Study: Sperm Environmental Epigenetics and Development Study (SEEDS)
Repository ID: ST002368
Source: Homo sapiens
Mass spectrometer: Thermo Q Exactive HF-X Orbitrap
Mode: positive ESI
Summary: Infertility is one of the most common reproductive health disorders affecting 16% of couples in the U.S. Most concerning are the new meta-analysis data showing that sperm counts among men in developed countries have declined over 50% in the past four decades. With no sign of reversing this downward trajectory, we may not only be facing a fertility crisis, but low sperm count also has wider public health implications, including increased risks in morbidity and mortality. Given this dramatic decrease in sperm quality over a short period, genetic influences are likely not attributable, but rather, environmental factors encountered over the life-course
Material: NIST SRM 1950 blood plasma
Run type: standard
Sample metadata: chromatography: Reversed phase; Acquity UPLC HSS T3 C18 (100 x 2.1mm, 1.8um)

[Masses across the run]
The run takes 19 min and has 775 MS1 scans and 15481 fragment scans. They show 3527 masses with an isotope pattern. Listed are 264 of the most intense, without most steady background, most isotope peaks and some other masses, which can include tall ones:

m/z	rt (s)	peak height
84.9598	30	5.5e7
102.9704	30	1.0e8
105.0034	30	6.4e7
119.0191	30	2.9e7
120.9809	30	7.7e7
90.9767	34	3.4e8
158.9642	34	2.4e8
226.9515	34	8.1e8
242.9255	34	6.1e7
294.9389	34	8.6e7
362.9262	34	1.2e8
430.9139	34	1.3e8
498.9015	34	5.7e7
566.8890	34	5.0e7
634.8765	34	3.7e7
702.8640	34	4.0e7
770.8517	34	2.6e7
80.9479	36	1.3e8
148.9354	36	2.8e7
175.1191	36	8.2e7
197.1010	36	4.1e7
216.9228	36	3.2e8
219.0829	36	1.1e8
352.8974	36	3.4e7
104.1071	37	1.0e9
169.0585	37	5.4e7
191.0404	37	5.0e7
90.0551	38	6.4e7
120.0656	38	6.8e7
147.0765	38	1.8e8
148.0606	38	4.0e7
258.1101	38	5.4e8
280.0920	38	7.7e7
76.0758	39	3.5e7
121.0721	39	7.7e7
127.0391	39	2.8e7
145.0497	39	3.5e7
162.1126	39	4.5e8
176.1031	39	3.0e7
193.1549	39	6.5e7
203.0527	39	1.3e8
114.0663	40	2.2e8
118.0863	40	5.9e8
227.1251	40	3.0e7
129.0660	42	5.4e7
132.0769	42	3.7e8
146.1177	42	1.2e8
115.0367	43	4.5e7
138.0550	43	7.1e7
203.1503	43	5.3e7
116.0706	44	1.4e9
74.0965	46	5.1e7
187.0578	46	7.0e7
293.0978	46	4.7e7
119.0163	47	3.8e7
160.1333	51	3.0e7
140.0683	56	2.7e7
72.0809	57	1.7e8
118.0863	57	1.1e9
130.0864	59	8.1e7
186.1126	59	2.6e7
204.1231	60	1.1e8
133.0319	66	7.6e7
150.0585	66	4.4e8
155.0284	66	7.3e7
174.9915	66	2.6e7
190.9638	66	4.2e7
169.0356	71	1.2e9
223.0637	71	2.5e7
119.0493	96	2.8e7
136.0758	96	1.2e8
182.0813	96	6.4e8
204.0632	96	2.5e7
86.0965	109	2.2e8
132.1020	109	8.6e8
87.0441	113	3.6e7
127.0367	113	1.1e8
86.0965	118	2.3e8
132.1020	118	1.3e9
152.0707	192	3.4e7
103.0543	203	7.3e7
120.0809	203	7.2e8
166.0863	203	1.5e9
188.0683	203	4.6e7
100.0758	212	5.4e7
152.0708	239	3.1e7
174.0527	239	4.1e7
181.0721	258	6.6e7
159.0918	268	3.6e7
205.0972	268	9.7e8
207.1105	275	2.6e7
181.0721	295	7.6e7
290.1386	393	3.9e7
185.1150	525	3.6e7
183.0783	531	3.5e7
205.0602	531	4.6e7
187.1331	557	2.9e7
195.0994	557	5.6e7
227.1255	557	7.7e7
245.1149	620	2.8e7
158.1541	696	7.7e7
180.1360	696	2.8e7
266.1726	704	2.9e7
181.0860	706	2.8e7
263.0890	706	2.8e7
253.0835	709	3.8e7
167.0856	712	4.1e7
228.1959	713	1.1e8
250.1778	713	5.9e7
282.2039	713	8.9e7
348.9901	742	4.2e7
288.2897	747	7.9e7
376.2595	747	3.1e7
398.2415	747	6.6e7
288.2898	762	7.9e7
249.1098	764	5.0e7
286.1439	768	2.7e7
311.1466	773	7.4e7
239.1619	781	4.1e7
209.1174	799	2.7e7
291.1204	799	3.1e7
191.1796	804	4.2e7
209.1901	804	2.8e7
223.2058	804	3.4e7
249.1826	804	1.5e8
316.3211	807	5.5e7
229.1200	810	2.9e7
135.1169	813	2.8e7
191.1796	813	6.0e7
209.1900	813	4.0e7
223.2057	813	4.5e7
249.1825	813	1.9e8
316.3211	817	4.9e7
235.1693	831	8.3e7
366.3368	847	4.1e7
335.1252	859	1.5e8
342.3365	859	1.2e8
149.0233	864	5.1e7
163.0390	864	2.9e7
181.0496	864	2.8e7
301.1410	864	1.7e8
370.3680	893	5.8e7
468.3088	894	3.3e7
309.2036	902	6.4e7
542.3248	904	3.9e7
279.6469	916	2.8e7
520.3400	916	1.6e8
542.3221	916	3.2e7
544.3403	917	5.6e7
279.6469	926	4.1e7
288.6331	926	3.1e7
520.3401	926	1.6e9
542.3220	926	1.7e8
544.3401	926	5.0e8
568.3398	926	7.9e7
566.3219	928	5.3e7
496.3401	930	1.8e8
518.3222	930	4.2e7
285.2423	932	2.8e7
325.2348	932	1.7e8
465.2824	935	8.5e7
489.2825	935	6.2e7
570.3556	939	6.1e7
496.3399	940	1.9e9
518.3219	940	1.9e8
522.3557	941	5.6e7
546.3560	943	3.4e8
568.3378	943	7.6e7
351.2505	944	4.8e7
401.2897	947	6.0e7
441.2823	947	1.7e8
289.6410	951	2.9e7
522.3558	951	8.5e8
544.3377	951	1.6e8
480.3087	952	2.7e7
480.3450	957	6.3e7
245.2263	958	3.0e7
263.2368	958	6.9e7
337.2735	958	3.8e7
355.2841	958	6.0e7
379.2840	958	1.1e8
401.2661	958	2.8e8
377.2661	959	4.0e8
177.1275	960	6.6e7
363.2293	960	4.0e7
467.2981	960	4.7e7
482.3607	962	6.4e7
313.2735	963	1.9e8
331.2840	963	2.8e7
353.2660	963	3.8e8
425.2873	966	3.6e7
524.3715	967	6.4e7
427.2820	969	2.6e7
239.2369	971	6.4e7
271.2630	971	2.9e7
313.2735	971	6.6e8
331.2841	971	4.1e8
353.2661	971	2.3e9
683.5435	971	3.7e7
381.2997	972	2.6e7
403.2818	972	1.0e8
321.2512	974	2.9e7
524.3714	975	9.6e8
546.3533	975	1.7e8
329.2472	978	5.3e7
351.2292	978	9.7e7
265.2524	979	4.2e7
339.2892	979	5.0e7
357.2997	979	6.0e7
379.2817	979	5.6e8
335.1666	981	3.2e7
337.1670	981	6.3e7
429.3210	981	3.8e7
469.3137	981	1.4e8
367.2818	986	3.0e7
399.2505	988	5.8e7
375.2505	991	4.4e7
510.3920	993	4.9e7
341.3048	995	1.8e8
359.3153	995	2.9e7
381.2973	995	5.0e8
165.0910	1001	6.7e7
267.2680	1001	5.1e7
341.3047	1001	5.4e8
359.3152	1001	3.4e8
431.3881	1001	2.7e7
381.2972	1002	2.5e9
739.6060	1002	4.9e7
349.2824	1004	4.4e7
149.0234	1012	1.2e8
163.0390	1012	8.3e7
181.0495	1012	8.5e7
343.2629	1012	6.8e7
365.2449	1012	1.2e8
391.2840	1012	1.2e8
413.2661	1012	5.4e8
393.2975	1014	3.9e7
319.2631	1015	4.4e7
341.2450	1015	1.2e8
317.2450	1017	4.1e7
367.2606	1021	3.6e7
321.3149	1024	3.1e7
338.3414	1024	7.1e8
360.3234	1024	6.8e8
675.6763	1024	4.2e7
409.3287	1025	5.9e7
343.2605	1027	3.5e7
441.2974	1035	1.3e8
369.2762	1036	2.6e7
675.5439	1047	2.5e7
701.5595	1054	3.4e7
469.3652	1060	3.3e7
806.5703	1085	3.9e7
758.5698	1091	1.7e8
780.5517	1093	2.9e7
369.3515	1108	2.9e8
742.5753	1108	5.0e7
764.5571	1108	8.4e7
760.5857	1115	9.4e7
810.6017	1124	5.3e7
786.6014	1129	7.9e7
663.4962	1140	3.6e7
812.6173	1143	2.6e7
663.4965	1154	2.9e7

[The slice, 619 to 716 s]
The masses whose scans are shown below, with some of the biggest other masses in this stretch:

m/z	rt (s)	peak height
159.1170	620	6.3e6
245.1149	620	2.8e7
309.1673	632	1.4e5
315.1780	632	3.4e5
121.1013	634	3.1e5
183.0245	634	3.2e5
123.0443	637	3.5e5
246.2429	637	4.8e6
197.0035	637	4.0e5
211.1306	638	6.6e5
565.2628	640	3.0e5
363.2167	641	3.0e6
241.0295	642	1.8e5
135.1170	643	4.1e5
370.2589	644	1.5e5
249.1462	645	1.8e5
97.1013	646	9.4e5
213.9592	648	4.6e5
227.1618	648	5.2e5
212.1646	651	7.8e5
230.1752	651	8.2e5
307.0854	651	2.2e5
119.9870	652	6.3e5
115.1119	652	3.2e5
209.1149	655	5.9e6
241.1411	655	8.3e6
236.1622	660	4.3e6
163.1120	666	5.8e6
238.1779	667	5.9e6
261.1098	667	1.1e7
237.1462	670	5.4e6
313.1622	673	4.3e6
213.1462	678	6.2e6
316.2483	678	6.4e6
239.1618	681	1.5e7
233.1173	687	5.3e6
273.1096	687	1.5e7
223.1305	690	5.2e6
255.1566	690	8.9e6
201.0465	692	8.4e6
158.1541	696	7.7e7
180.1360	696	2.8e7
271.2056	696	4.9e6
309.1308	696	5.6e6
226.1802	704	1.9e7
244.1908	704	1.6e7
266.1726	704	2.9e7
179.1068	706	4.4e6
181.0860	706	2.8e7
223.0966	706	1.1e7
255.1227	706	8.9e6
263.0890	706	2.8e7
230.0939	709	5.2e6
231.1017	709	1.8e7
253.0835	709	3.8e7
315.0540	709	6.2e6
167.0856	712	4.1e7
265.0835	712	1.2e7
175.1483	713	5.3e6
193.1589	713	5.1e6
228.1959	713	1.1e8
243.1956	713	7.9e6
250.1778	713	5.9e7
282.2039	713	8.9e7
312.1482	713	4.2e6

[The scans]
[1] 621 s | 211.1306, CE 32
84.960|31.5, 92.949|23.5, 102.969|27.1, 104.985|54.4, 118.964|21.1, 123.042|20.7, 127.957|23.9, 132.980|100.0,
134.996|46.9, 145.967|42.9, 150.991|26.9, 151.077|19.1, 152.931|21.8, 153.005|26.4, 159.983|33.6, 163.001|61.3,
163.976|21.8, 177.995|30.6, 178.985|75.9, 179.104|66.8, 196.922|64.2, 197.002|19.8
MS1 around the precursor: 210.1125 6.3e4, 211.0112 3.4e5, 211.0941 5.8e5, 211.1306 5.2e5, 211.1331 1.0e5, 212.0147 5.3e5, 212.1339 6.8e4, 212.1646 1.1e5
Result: Neutral losses: CH4O to 179.104. The spectrum may be mixed.

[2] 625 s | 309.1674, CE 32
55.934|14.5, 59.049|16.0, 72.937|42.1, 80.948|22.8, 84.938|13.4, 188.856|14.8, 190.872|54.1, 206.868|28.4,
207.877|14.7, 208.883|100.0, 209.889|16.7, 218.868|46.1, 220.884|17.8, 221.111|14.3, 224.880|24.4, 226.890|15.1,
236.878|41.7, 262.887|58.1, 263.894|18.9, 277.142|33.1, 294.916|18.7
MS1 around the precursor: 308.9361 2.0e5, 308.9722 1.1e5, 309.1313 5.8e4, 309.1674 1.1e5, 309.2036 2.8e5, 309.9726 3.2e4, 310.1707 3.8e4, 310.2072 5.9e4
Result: Neutral losses: CH4O to 277.142. By mass alone: 59.049 C3H7O+. The spectrum may be mixed.

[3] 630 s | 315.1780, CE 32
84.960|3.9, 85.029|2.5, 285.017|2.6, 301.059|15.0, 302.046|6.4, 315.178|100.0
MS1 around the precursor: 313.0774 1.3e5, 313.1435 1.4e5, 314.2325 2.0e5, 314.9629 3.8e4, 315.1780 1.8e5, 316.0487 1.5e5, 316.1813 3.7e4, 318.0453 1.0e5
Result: Ion formula probably C20H25O3+. The selected precursor is its M+2 isotope peak.

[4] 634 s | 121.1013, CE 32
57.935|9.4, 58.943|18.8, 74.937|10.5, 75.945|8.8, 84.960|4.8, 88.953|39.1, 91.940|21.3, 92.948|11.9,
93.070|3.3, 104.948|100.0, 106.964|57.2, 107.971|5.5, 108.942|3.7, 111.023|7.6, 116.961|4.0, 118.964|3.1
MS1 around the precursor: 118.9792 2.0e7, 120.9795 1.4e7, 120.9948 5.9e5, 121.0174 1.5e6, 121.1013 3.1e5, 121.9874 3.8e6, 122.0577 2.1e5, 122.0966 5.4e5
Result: Likely inorganic or metal-containing ion. The spectrum may be mixed.

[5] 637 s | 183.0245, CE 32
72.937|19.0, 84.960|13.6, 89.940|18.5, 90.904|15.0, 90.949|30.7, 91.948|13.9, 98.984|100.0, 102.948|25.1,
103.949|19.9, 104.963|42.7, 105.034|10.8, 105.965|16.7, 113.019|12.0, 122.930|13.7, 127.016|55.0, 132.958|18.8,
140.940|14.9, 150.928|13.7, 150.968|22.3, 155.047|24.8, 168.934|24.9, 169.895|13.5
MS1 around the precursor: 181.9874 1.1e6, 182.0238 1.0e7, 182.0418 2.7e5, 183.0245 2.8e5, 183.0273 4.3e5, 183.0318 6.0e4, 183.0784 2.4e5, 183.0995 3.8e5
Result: Likely inorganic or metal-containing ion. The spectrum may be mixed.

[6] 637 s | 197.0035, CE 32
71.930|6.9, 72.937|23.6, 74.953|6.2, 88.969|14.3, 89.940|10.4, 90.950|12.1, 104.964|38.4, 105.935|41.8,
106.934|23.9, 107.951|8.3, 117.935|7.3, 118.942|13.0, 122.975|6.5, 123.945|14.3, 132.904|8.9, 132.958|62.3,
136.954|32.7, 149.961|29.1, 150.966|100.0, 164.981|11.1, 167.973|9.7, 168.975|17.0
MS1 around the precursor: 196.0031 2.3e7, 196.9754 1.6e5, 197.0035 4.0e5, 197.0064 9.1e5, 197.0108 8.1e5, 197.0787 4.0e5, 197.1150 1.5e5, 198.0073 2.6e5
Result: Likely inorganic or metal-containing ion. The spectrum may be mixed.

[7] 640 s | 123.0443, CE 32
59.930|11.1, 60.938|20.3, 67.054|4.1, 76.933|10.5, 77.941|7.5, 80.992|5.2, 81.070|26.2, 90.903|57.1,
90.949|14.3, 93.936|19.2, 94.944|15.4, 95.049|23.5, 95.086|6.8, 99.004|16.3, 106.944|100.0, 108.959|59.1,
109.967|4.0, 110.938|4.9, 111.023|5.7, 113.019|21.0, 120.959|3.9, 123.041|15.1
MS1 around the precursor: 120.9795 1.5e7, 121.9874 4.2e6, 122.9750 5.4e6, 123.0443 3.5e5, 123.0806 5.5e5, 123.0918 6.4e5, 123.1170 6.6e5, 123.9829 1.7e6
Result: Composition C7H7O2+; not identified further. Possibly formed in the source. Some main peaks are unassigned, so the spectrum may be mixed. The spectrum may be mixed.

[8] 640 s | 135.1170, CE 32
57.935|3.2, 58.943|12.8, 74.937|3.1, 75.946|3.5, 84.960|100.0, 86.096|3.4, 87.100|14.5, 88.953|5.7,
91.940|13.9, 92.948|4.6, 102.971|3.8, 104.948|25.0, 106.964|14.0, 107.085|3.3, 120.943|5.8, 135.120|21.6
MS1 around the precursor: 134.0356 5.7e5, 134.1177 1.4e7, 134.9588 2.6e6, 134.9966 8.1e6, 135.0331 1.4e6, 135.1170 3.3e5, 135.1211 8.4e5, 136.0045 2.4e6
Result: Ion formula probably C10H15+. Possibly formed in the source. Some main peaks are unassigned, so the spectrum may be mixed. The spectrum may be mixed.

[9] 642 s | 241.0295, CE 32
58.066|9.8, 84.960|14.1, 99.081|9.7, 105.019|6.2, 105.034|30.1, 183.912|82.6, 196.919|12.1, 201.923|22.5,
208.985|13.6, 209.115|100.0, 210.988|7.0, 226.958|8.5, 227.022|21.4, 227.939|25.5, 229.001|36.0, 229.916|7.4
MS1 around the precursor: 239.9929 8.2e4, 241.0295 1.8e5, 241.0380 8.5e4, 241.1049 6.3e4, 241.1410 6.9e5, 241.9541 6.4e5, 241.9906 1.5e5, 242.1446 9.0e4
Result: No annotation. The spectrum may be mixed.

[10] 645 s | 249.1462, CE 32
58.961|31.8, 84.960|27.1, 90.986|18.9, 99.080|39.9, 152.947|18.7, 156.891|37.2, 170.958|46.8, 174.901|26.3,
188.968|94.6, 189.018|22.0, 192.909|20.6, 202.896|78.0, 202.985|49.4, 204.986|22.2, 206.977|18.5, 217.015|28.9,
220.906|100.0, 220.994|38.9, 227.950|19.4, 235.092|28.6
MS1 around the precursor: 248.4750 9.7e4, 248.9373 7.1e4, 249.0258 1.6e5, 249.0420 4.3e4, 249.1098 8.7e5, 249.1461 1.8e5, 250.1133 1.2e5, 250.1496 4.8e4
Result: Likely inorganic or metal-containing ion. The spectrum may be mixed.

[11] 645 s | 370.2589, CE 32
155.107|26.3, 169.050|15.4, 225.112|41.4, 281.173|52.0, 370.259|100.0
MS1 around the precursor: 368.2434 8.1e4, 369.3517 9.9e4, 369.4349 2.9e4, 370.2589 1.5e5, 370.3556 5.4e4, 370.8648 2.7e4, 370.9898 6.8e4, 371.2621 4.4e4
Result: Ion formula probably C20H36NO5+. A better scan would help confirm this. The spectrum may be mixed.
Annotated peaks:
370.259: C20H36NO5+ precursor
225.112: C12H17O4+
169.050: C8H9O4+
155.107: C9H15O2+

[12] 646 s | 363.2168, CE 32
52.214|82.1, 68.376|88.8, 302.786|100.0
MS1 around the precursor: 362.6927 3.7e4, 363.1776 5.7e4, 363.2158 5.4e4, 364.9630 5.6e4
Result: Composition C21H31O5+; not identified further. A better scan would help confirm this. The spectrum may be mixed.

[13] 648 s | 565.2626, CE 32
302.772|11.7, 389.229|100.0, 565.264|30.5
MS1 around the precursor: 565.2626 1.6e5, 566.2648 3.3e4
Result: Likely formula C27H42O11 ([M+Na]+, ion C27H42NaO11+). A better scan would help confirm this.
Chance of each structure for C27H42O11 [M+Na]+:
Cortolone-3-glucuronide, CC12CC(OC3OC(C(=O)O)C(O)C(O)C3O)CCC1CCC1C2C(=O)CC2(C)C1CCC2(O)C(O)CO 0.40
CC12CCC(O)CC1CCC1C2C(O)CC2(C)C1CCC2(O)C(=O)COC1OC(C(=O)O)C(O)C(O)C1O 0.14
CC12CCC(OC3OC(C(=O)O)C(O)C(O)C3O)CC1CCC1C2C(O)CC2(C)C1CCC2(O)C(=O)CO 0.11
CC(=O)C1CCC2C3CCC4CC(O)(OC5OC(C(=O)O)C(O)C(O)C5O)C(O)(O)CC4(C)C3CCC12C 0.03
none of these 0.32
Annotated peaks:
565.264: C27H42NaO11+ precursor
389.229: C21H34NaO5+

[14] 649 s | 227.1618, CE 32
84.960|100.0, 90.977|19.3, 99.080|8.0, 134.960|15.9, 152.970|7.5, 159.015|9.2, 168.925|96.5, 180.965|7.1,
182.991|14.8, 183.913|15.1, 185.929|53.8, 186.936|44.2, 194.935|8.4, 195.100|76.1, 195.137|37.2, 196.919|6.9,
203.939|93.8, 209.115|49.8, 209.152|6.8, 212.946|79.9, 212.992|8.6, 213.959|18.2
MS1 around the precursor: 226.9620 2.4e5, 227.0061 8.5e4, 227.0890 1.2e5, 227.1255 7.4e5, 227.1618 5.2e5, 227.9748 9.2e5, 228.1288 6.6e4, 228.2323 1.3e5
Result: Neutral losses: CH4O to 195.137. The spectrum may be mixed.

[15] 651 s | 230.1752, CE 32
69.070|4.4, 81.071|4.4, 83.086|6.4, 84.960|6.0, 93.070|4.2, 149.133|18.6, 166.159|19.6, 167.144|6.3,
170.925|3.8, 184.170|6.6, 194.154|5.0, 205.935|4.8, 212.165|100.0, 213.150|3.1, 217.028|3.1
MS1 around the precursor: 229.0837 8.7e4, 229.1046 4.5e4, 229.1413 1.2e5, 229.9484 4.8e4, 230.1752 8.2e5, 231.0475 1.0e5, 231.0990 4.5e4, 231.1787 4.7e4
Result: Likely formula C12H23NO3 ([M+H]+, ion C12H24NO3+).
Chance of each structure for C12H23NO3 [M+H]+:
12-amino-12-oxododecanoic acid, NC(=O)CCCCCCCCCCC(=O)O (in silico) 0.21
none of these 0.79
Annotated peaks:
212.165: C12H22NO2+ (H2O lost)
194.154: C12H20NO+ (2 H2O lost)
184.170: C11H22NO+ (CH2O2 lost)
167.144: C11H19O+ (CH5NO2 lost)
166.159: C11H20N+ (CH2O2 + H2O lost)
149.133: C11H17+
93.070: C7H9+
83.086: C6H11+
81.071: C6H9+
69.070: C5H9+

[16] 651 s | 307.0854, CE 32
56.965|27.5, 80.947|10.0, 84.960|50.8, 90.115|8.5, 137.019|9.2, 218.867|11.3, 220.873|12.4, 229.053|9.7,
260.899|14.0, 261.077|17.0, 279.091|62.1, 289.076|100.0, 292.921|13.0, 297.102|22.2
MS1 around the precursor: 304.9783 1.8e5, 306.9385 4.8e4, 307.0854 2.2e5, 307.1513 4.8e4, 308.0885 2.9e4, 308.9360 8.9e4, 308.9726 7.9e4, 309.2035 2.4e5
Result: Neutral losses: H2O to 289.076, CO to 279.091.

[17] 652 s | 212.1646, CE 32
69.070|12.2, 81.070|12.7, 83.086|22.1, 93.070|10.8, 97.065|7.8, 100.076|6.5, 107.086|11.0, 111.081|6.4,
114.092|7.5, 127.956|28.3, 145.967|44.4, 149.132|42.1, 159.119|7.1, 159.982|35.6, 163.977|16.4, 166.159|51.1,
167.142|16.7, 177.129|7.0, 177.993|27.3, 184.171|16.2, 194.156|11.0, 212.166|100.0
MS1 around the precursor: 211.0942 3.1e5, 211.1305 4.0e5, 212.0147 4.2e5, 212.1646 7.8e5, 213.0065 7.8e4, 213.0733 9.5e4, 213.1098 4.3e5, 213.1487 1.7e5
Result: Elutes with scan 15, and the two masses fit one molecule, C12H23NO3, as [M+H]+ there and [M+H-H2O]+ here. So this ion is probably C12H22NO2+.
Annotated peaks:
212.166: C12H22NO2+ precursor
167.142: C11H19O+ (CH3NO lost)
166.159: C11H20N+ (CH2O2 lost)
149.132: C11H17+ (CH5NO2 lost)
114.092: C6H12NO+ (C6H10O lost)
111.081: C7H11O+
107.086: C8H11+
100.076: C5H10NO+
97.065: C6H9O+
93.070: C7H9+
83.086: C6H11+
81.070: C6H9+
69.070: C5H9+

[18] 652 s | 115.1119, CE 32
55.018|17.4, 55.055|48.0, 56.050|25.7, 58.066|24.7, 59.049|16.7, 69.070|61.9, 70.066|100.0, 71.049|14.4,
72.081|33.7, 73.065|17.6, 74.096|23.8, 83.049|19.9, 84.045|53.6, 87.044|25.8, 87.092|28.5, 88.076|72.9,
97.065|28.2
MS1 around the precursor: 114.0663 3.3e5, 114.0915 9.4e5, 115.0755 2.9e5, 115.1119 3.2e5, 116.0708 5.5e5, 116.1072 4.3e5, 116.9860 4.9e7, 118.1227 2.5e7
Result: Neutral losses: C2H6O to 69.070. By mass alone: 87.092 C4H11N2+, 74.096 C4H12N+, 73.065 C4H9O+, 72.081 C4H10N+, 71.049 C4H7O+, 70.066 C4H8N+, 69.070 C5H9+, 59.049 C3H7O+, 58.066 C3H8N+, 56.050 C3H6N+, 55.055 C4H7+. The spectrum may be mixed.

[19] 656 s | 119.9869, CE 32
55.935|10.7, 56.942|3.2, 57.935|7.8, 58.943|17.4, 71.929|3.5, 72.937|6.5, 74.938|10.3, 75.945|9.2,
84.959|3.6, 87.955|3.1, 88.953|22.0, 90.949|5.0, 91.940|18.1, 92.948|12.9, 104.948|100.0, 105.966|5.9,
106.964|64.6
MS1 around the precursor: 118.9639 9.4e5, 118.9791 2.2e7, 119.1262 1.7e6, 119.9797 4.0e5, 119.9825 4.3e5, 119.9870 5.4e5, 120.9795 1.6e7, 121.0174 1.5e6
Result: Likely inorganic or metal-containing ion. The spectrum may be mixed.

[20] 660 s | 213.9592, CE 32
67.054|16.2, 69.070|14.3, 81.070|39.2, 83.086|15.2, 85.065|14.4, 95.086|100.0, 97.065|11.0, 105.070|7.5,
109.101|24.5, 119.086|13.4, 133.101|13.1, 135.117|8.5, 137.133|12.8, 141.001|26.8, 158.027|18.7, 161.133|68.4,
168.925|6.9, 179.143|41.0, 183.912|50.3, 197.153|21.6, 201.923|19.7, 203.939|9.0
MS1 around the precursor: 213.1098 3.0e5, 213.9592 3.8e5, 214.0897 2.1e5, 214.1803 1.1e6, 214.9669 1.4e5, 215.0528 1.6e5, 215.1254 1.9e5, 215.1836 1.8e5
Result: No annotation. The spectrum may be mixed.

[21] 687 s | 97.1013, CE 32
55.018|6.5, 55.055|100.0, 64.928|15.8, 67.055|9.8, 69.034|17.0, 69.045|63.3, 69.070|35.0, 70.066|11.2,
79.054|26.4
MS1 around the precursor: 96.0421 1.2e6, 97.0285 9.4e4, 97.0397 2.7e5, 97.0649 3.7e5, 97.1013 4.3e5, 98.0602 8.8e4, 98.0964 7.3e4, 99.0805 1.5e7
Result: Neutral losses: C2H4 to 69.070, C3H6 to 55.055. By mass alone: 69.070 C5H9+, 67.055 C5H7+, 55.055 C4H7+. The spectrum may be mixed.

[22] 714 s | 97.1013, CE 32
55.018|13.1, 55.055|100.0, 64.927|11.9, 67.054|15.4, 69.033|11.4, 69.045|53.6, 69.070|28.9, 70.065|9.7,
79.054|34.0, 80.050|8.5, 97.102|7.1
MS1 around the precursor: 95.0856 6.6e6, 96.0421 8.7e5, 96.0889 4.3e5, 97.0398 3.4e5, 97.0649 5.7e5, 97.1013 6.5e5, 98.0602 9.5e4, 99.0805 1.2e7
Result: Composition C7H13+; not identified further. Possibly formed in the source.
Annotated peaks:
97.102: C7H13+ precursor
69.070: C5H9+ (C2H4 lost)
67.054: C5H7+ (C2H6 lost)
55.055: C4H7+ (C3H6 lost)

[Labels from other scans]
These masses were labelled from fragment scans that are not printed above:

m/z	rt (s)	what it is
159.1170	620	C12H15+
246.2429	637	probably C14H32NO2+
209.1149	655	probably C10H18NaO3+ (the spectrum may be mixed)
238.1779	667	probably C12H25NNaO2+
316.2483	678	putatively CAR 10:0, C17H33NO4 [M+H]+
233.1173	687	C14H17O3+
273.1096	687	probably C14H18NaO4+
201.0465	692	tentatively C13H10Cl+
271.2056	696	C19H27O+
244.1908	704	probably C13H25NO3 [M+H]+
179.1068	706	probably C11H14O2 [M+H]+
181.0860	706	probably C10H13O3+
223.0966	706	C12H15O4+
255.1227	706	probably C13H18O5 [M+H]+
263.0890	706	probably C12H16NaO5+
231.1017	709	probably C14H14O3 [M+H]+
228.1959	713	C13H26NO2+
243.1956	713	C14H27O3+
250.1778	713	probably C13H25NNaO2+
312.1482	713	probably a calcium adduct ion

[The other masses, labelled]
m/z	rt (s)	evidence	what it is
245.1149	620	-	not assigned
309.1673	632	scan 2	not assigned
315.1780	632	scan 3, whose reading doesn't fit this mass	not assigned
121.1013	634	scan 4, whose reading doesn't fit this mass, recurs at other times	not assigned (perhaps background, or a peak's tail)
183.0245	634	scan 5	probably an inorganic or metal-containing ion
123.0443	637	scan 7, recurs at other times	probably C7H7O2+ (the spectrum may be mixed) (perhaps background, or a peak's tail)
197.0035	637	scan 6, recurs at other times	probably an inorganic or metal-containing ion (perhaps background, or a peak's tail)
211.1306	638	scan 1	not assigned
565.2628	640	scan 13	probably C27H42O11 [M+Na]+
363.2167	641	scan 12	probably C21H31O5+ (the spectrum may be mixed)
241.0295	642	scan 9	not assigned
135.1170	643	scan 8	tentatively C10H15+ (the spectrum may be mixed)
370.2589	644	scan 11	tentatively C20H36NO5+ (the spectrum may be mixed)
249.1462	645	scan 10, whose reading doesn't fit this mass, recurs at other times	not assigned (perhaps background, or a peak's tail)
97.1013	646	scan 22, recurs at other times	C7H13+ (perhaps background, or a peak's tail)
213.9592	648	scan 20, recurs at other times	not assigned (perhaps background, or a peak's tail)
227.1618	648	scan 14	not assigned
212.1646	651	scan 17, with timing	probably [M+H-H2O]+ of the molecule that gives 230.1752 (C12H23NO3)
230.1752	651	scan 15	probably C12H23NO3 [M+H]+
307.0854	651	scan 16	not assigned
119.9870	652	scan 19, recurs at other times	probably an inorganic or metal-containing ion (perhaps background, or a peak's tail)
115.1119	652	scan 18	not assigned
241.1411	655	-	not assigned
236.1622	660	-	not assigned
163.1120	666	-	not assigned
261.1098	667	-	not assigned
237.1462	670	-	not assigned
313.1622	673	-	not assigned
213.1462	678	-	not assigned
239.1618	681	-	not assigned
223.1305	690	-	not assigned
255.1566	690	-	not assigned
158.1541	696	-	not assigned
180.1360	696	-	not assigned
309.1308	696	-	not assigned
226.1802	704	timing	probably [M+H-H2O]+ of the molecule that gives 244.1908 (C13H25NO3)
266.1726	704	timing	probably [M+Na]+ of the molecule that gives 244.1908 (C13H25NO3)
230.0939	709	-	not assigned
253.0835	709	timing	probably [M+Na]+ of the molecule that gives 231.1017 (C14H14O3)
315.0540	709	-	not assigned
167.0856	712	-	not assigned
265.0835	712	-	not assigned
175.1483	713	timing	probably [M+H-2H2O]+ of the molecule that gives 228.1959 (C13H22O2)
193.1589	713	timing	probably [M+H-H2O]+ of the molecule that gives 228.1959 (C13H22O2)
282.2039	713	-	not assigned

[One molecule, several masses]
- At 651 s, 2 masses probably come from one molecule, C12H23NO3: 230.1752 [M+H]+ and 212.1646 [M+H-H2O]+.
- At 704 s, 3 masses probably come from one molecule, C13H25NO3: 244.1908 [M+H]+, 266.1726 [M+Na]+ and 226.1802 [M+H-H2O]+.
- At 709 s, 2 masses probably come from one molecule, C14H14O3: 231.1017 [M+H]+ and 253.0835 [M+Na]+.
- At 713 s, 3 masses probably come from one molecule, C13H22O2: 228.1959 [M+NH4]+, 193.1589 [M+H-H2O]+ and 175.1483 [M+H-2H2O]+.